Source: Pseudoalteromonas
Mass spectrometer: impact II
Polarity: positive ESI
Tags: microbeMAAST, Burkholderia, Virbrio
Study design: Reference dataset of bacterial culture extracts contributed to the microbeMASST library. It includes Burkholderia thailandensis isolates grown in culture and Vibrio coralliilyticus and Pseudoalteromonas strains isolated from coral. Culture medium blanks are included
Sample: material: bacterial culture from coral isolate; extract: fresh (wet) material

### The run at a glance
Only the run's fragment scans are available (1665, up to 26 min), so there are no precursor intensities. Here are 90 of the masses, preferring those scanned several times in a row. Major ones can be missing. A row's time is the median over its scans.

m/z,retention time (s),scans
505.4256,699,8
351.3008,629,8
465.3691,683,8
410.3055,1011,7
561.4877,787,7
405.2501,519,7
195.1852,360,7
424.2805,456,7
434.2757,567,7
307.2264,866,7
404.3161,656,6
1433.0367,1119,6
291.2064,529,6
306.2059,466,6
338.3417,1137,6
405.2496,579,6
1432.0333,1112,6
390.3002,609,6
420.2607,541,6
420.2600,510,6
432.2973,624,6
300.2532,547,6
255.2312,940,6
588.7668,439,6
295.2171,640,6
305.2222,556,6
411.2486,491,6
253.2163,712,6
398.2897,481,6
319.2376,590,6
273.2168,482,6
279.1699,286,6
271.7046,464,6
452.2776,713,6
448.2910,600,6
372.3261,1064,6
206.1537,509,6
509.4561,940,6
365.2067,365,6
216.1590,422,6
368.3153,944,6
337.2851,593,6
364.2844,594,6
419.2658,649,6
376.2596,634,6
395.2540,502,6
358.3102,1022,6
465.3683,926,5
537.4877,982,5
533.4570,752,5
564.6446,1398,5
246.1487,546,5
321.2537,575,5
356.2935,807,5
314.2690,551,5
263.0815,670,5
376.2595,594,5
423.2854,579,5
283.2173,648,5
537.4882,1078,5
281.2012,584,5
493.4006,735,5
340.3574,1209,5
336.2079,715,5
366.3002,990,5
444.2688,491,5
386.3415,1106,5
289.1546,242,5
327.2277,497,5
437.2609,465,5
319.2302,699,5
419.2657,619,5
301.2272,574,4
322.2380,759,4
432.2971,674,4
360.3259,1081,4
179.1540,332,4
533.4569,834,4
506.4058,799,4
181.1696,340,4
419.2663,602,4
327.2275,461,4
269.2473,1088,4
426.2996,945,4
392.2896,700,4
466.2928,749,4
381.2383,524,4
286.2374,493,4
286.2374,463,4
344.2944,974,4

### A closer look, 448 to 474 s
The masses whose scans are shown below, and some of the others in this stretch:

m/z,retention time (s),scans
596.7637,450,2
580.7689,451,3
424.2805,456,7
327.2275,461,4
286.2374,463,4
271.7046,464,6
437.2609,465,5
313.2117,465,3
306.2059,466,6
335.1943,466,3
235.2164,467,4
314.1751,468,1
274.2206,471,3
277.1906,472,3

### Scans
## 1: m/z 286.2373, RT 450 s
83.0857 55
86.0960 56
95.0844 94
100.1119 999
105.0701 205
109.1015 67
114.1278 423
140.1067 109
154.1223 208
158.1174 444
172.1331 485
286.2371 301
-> Ion formula C16H32NO3+; adduct and structure open. Confidence 0.97.
Assigned peaks:
- 286.2371: C16H32NO3+ precursor
- 172.1331: C9H18NO2+ (loss of C7H14O)
- 158.1174: C8H16NO2+ (loss of C8H16O)
- 154.1223: C9H16NO+ (loss of C7H16O2)
- 140.1067: C8H14NO+ (loss of C8H18O2)
- 114.1278: C7H16N+ (loss of C9H16O3)
- 109.1015: C8H13+ (loss of C8H19NO3)
- 105.0701: C8H9+
- 100.1119: C6H14N+ (loss of C10H18O3)
- 86.0960: C5H12N+
- 83.0857: C6H11+

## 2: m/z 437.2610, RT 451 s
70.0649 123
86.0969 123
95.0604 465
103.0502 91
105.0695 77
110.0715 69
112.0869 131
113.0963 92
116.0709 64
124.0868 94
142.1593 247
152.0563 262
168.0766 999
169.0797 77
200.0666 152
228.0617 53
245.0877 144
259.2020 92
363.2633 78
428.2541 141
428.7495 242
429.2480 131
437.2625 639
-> Fragments with one fitting formula: 168.0766 C7H10N3O2+, 142.1593 C9H20N+, 124.0868 C6H10N3+, 116.0709 C5H10NO2+, 113.0963 C7H13O+, 112.0869 C5H10N3+, 110.0715 C5H8N3+, 105.0695 C8H9+, 103.0502 C3H7N2O2+, 95.0604 C5H7N2+, 86.0969 C5H12N+, 70.0649 C4H8N+. No confident formula. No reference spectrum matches.

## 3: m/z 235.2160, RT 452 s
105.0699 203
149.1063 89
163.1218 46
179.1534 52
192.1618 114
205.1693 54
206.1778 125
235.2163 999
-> Likely formula C15H26N2 ([M+H]+, ion C15H27N2+). Confidence 0.97.
Assigned peaks:
- 235.2163: C15H27N2+ precursor
- 206.1778: C13H22N2+•
- 205.1693: C13H21N2+ (loss of C2H6)
- 192.1618: C12H20N2+•
- 179.1534: C11H19N2+ (loss of C4H8)
- 149.1063: C9H13N2+ (loss of C6H14)
- 105.0699: C8H9+ (loss of C7H18N2)

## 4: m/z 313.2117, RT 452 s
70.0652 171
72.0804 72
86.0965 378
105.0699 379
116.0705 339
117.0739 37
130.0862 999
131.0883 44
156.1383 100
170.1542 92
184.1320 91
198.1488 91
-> Likely formula C16H28N2O4 ([M+H]+, ion C16H29N2O4+). Confidence 0.99. Likely class: Carboxylic acids and derivatives.
Assigned peaks:
- 198.1488: C11H20NO2+ (loss of C5H9NO2)
- 184.1320: C10H18NO2+ (loss of C6H11NO2)
- 170.1542: C10H20NO+ (loss of C6H9NO3)
- 156.1383: C9H18NO+ (loss of C7H11NO3)
- 130.0862: C6H12NO2+ (loss of C10H17NO2)
- 116.0705: C5H10NO2+ (loss of C11H19NO2)
- 105.0699: C8H9+
- 86.0965: C5H12N+
- 72.0804: C4H10N+
- 70.0652: C4H8N+

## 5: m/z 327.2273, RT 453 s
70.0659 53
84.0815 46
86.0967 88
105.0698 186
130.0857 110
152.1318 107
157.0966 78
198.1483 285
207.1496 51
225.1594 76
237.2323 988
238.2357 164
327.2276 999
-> Candidate ion formulas, none certain: C17H31N2O4+ 0.80. If C17H31N2O4+: assigned product ions: 237.2323 C15H29N2+, 225.1594 C12H21N2O2+, 207.1496 C12H19N2O+, 198.1483 C11H20NO2+, 157.0966 C7H13N2O2+, 130.0857 C6H12NO2+, 105.0698 C8H9+, 86.0967 C5H12N+, 84.0815 C5H10N+, 70.0659 C4H8N+. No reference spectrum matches.

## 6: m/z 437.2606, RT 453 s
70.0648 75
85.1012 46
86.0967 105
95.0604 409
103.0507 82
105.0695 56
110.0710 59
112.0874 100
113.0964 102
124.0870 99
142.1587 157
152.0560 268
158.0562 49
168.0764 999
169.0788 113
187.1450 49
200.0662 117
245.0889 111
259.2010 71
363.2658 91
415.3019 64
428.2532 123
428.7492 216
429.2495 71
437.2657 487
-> Fragments with one fitting formula: 168.0764 C7H10N3O2+, 142.1587 C9H20N+, 124.0870 C6H10N3+, 113.0964 C7H13O+, 110.0710 C5H8N3+, 105.0695 C8H9+, 95.0604 C5H7N2+, 86.0967 C5H12N+, 70.0648 C4H8N+. No confident formula. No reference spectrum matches.

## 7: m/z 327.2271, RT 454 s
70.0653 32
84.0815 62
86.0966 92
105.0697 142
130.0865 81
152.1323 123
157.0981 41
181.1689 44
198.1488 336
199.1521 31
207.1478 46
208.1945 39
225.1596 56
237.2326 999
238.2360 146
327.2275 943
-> Candidate ion formulas, none certain: C17H31N2O4+ 0.63. If C17H31N2O4+: assigned ions: 237.2326 C15H29N2+, 225.1596 C12H21N2O2+, 198.1488 C11H20NO2+, 181.1689 C11H21N2+, 130.0865 C6H12NO2+, 105.0697 C8H9+, 86.0966 C5H12N+, 84.0815 C5H10N+. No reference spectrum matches.

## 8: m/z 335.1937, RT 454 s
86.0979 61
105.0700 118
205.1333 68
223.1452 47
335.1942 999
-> Comes out with scan 4, and together they fit one molecule, C16H28N2O4, as [M+H]+ there and [M+Na]+ here. So this ion is probably C16H28N2NaO4+.
Possible structures for C16H28N2O4 [M+Na]+ (probability):
- CCCCCc1cc(CCNC(=O)C(O)C(C)(C)CO)on1 (0.12)
- CN1CC(O)COCC2OC(CC(=O)NC3CCC3)CCC21 (0.04)
- none of these (0.84)
Assigned peaks:
- 335.1942: C16H28N2NaO4+ precursor
- 205.1333: C12H17N2O+
- 105.0700: C8H9+

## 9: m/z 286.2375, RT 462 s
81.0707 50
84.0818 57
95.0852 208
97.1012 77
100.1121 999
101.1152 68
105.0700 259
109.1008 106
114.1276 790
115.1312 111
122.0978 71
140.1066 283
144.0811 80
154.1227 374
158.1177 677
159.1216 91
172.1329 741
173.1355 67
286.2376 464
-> Likely formula C16H31NO3 ([M+H]+, ion C16H32NO3+). Confidence 0.72.
Assigned peaks:
- 286.2376: C16H32NO3+ precursor
- 172.1329: C9H18NO2+ (loss of C7H14O)
- 158.1177: C8H16NO2+ (loss of C8H16O)
- 154.1227: C9H16NO+ (loss of C7H16O2)
- 140.1066: C8H14NO+ (loss of C8H18O2)
- 114.1276: C7H16N+ (loss of C9H16O3)
- 109.1008: C8H13+ (loss of C8H19NO3)
- 105.0700: C8H9+
- 100.1121: C6H14N+ (loss of C10H18O3)
- 97.1012: C7H13+ (loss of C9H19NO3)
- 95.0852: C7H11+ (loss of C9H21NO3)
- 81.0707: C6H9+

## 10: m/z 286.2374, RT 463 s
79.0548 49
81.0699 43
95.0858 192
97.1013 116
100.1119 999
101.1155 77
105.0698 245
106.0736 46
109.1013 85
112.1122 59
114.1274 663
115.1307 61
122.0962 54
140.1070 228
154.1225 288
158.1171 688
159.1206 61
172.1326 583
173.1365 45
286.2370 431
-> Likely formula C16H31NO3 ([M+H]+, ion C16H32NO3+). Confidence 0.72.
Assigned peaks:
- 286.2370: C16H32NO3+ precursor
- 172.1326: C9H18NO2+ (loss of C7H14O)
- 158.1171: C8H16NO2+ (loss of C8H16O)
- 154.1225: C9H16NO+ (loss of C7H16O2)
- 140.1070: C8H14NO+ (loss of C8H18O2)
- 122.0962: C8H12N+
- 114.1274: C7H16N+ (loss of C9H16O3)
- 112.1122: C7H14N+ (loss of C9H18O3)
- 109.1013: C8H13+ (loss of C8H19NO3)
- 105.0698: C8H9+
- 100.1119: C6H14N+ (loss of C10H18O3)
- 97.1013: C7H13+ (loss of C9H19NO3)
- 95.0858: C7H11+ (loss of C9H21NO3)
- 81.0699: C6H9+
- 79.0548: C6H7+

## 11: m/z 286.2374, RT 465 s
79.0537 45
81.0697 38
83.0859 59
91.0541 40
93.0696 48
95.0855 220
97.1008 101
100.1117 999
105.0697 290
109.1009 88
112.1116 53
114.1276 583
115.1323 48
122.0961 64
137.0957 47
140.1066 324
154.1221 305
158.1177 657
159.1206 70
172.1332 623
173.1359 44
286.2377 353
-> Likely formula C16H31NO3 ([M+H]+, ion C16H32NO3+). Confidence 0.72.
Assigned peaks:
- 286.2377: C16H32NO3+ precursor
- 172.1332: C9H18NO2+ (loss of C7H14O)
- 158.1177: C8H16NO2+ (loss of C8H16O)
- 154.1221: C9H16NO+ (loss of C7H16O2)
- 140.1066: C8H14NO+ (loss of C8H18O2)
- 137.0957: C9H13O+
- 122.0961: C8H12N+
- 114.1276: C7H16N+ (loss of C9H16O3)
- 112.1116: C7H14N+ (loss of C9H18O3)
- 109.1009: C8H13+ (loss of C8H19NO3)
- 105.0697: C8H9+
- 100.1117: C6H14N+ (loss of C10H18O3)
- 97.1008: C7H13+ (loss of C9H19NO3)
- 95.0855: C7H11+ (loss of C9H21NO3)
- 93.0696: C7H9+
- 91.0541: C7H7+
- 83.0859: C6H11+
- 79.0537: C6H7+

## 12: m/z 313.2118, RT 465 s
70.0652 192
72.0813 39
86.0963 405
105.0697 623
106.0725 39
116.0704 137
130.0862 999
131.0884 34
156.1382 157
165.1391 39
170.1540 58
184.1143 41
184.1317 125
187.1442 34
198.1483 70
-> Likely formula C16H28N2O4 ([M+H]+, ion C16H29N2O4+). Confidence 0.99. Likely class: Carboxylic acids and derivatives.
Assigned peaks:
- 198.1483: C11H20NO2+ (loss of C5H9NO2)
- 170.1540: C10H20NO+ (loss of C6H9NO3)
- 156.1382: C9H18NO+ (loss of C7H11NO3)
- 130.0862: C6H12NO2+ (loss of C10H17NO2)
- 116.0704: C5H10NO2+ (loss of C11H19NO2)
- 105.0697: C8H9+
- 86.0963: C5H12N+
- 70.0652: C4H8N+

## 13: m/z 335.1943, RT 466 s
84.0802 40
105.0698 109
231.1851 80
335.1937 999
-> This mass peaks at the same time as that of scan 4, and the two masses fit one molecule, C16H28N2O4, as [M+H]+ there and [M+Na]+ here. The ion is then C16H28N2NaO4+.
Assigned peaks:
- 335.1937: C16H28N2NaO4+ precursor
- 231.1851: C15H23N2+
- 105.0698: C8H9+
- 84.0802: C5H10N+

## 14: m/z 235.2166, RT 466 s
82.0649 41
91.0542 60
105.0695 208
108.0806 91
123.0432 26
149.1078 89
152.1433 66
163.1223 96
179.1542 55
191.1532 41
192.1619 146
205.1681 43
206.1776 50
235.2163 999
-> Likely formula C15H26N2 ([M+H]+, ion C15H27N2+). Confidence 0.96.
Assigned peaks:
- 235.2163: C15H27N2+ precursor
- 206.1776: C13H22N2+•
- 192.1619: C12H20N2+•
- 191.1532: C12H19N2+ (loss of C3H8)
- 179.1542: C11H19N2+ (loss of C4H8)
- 163.1223: C10H15N2+ (loss of C5H12)
- 152.1433: C10H18N+ (loss of C5H9N)
- 149.1078: C9H13N2+ (loss of C6H14)
- 108.0806: C7H10N+ (loss of C8H17N)
- 105.0695: C8H9+ (loss of C7H18N2)
- 91.0542: C7H7+ (loss of C8H20N2)
- 82.0649: C5H8N+ (loss of C10H19N)

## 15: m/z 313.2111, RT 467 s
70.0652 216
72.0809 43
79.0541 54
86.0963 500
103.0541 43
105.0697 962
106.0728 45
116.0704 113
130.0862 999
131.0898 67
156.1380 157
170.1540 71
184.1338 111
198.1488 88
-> Likely formula C16H28N2O4 ([M+H]+, ion C16H29N2O4+). Confidence 0.99. Likely class: Carboxylic acids and derivatives.
Assigned peaks:
- 198.1488: C11H20NO2+ (loss of C5H9NO2)
- 184.1338: C10H18NO2+ (loss of C6H11NO2)
- 170.1540: C10H20NO+ (loss of C6H9NO3)
- 156.1380: C9H18NO+ (loss of C7H11NO3)
- 130.0862: C6H12NO2+ (loss of C10H17NO2)
- 116.0704: C5H10NO2+ (loss of C11H19NO2)
- 105.0697: C8H9+
- 103.0541: C8H7+
- 86.0963: C5H12N+
- 79.0541: C6H7+
- 72.0809: C4H10N+
- 70.0652: C4H8N+

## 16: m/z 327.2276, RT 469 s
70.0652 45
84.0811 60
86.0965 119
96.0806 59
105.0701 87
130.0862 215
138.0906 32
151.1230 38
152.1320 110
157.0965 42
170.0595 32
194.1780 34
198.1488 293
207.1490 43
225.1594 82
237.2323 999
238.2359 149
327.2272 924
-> The ion is best explained as C17H31N2O4+.
Assigned peaks:
- 327.2272: C17H31N2O4+ precursor
- 237.2323: C15H29N2+ (loss of C2H2O4)
- 225.1594: C12H21N2O2+ (loss of C5H10O2)
- 207.1490: C12H19N2O+ (loss of C5H12O3)
- 198.1488: C11H20NO2+ (loss of C6H11NO2)
- 157.0965: C7H13N2O2+ (loss of C10H18O2)
- 130.0862: C6H12NO2+ (loss of C11H19NO2)
- 105.0701: C8H9+
- 96.0806: C6H10N+
- 86.0965: C5H12N+
- 84.0811: C5H10N+
- 70.0652: C4H8N+

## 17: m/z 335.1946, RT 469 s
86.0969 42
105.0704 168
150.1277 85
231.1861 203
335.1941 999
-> This mass peaks at the same time as that of scan 4, and the two masses fit one molecule, C16H28N2O4, as [M+H]+ there and [M+Na]+ here. So this ion is probably C16H28N2NaO4+.
Assigned peaks:
- 335.1941: C16H28N2NaO4+ precursor
- 231.1861: C15H23N2+
- 150.1277: C10H16N+ (loss of C6H12NNaO4)
- 105.0704: C8H9+
- 86.0969: C5H12N+

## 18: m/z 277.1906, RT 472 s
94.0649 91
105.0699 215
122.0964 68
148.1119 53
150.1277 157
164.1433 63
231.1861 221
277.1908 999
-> Likely formula C16H24N2O2 ([M+H]+, ion C16H25N2O2+). Confidence 0.84.
Possible structures for C16H24N2O2 [M+H]+ (probability):
- O=C(O)C1CCCC2C3CC(CN12)C1=CCCCN1C3 (in silico) (0.08)
- Cn1ccc2c1CC1(C(=O)O)CCCN1C2C(C)(C)C (0.06)
- none of these (0.86)
Assigned peaks:
- 277.1908: C16H25N2O2+ precursor
- 231.1861: C15H23N2+ (loss of CH2O2)
- 164.1433: C11H18N+ (loss of C5H7NO2)
- 150.1277: C10H16N+ (loss of C6H9NO2)
- 148.1119: C10H14N+ (loss of C6H11NO2)
- 122.0964: C8H12N+ (loss of C8H13NO2)
- 105.0699: C8H9+ (loss of C8H16N2O2)
- 94.0649: C6H8N+ (loss of C10H17NO2)

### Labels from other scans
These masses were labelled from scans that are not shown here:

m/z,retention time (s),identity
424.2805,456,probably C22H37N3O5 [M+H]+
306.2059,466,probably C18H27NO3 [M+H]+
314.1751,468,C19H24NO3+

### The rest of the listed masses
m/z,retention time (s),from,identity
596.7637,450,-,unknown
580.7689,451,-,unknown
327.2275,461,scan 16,C17H31N2O4+
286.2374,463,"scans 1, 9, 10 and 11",probably C16H31NO3 [M+H]+
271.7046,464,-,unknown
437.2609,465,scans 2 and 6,unknown
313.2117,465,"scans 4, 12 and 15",probably C16H28N2O4 [M+H]+
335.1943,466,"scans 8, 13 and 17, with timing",probably [M+Na]+ of the molecule that gives 313.2117 (C16H28N2O4)
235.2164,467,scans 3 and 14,probably C15H26N2 [M+H]+
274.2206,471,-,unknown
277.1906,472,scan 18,probably C16H24N2O2 [M+H]+

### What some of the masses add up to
- At 465 s, 2 masses probably come from one molecule, C16H28N2O4: 313.2117 [M+H]+ and 335.1943 [M+Na]+.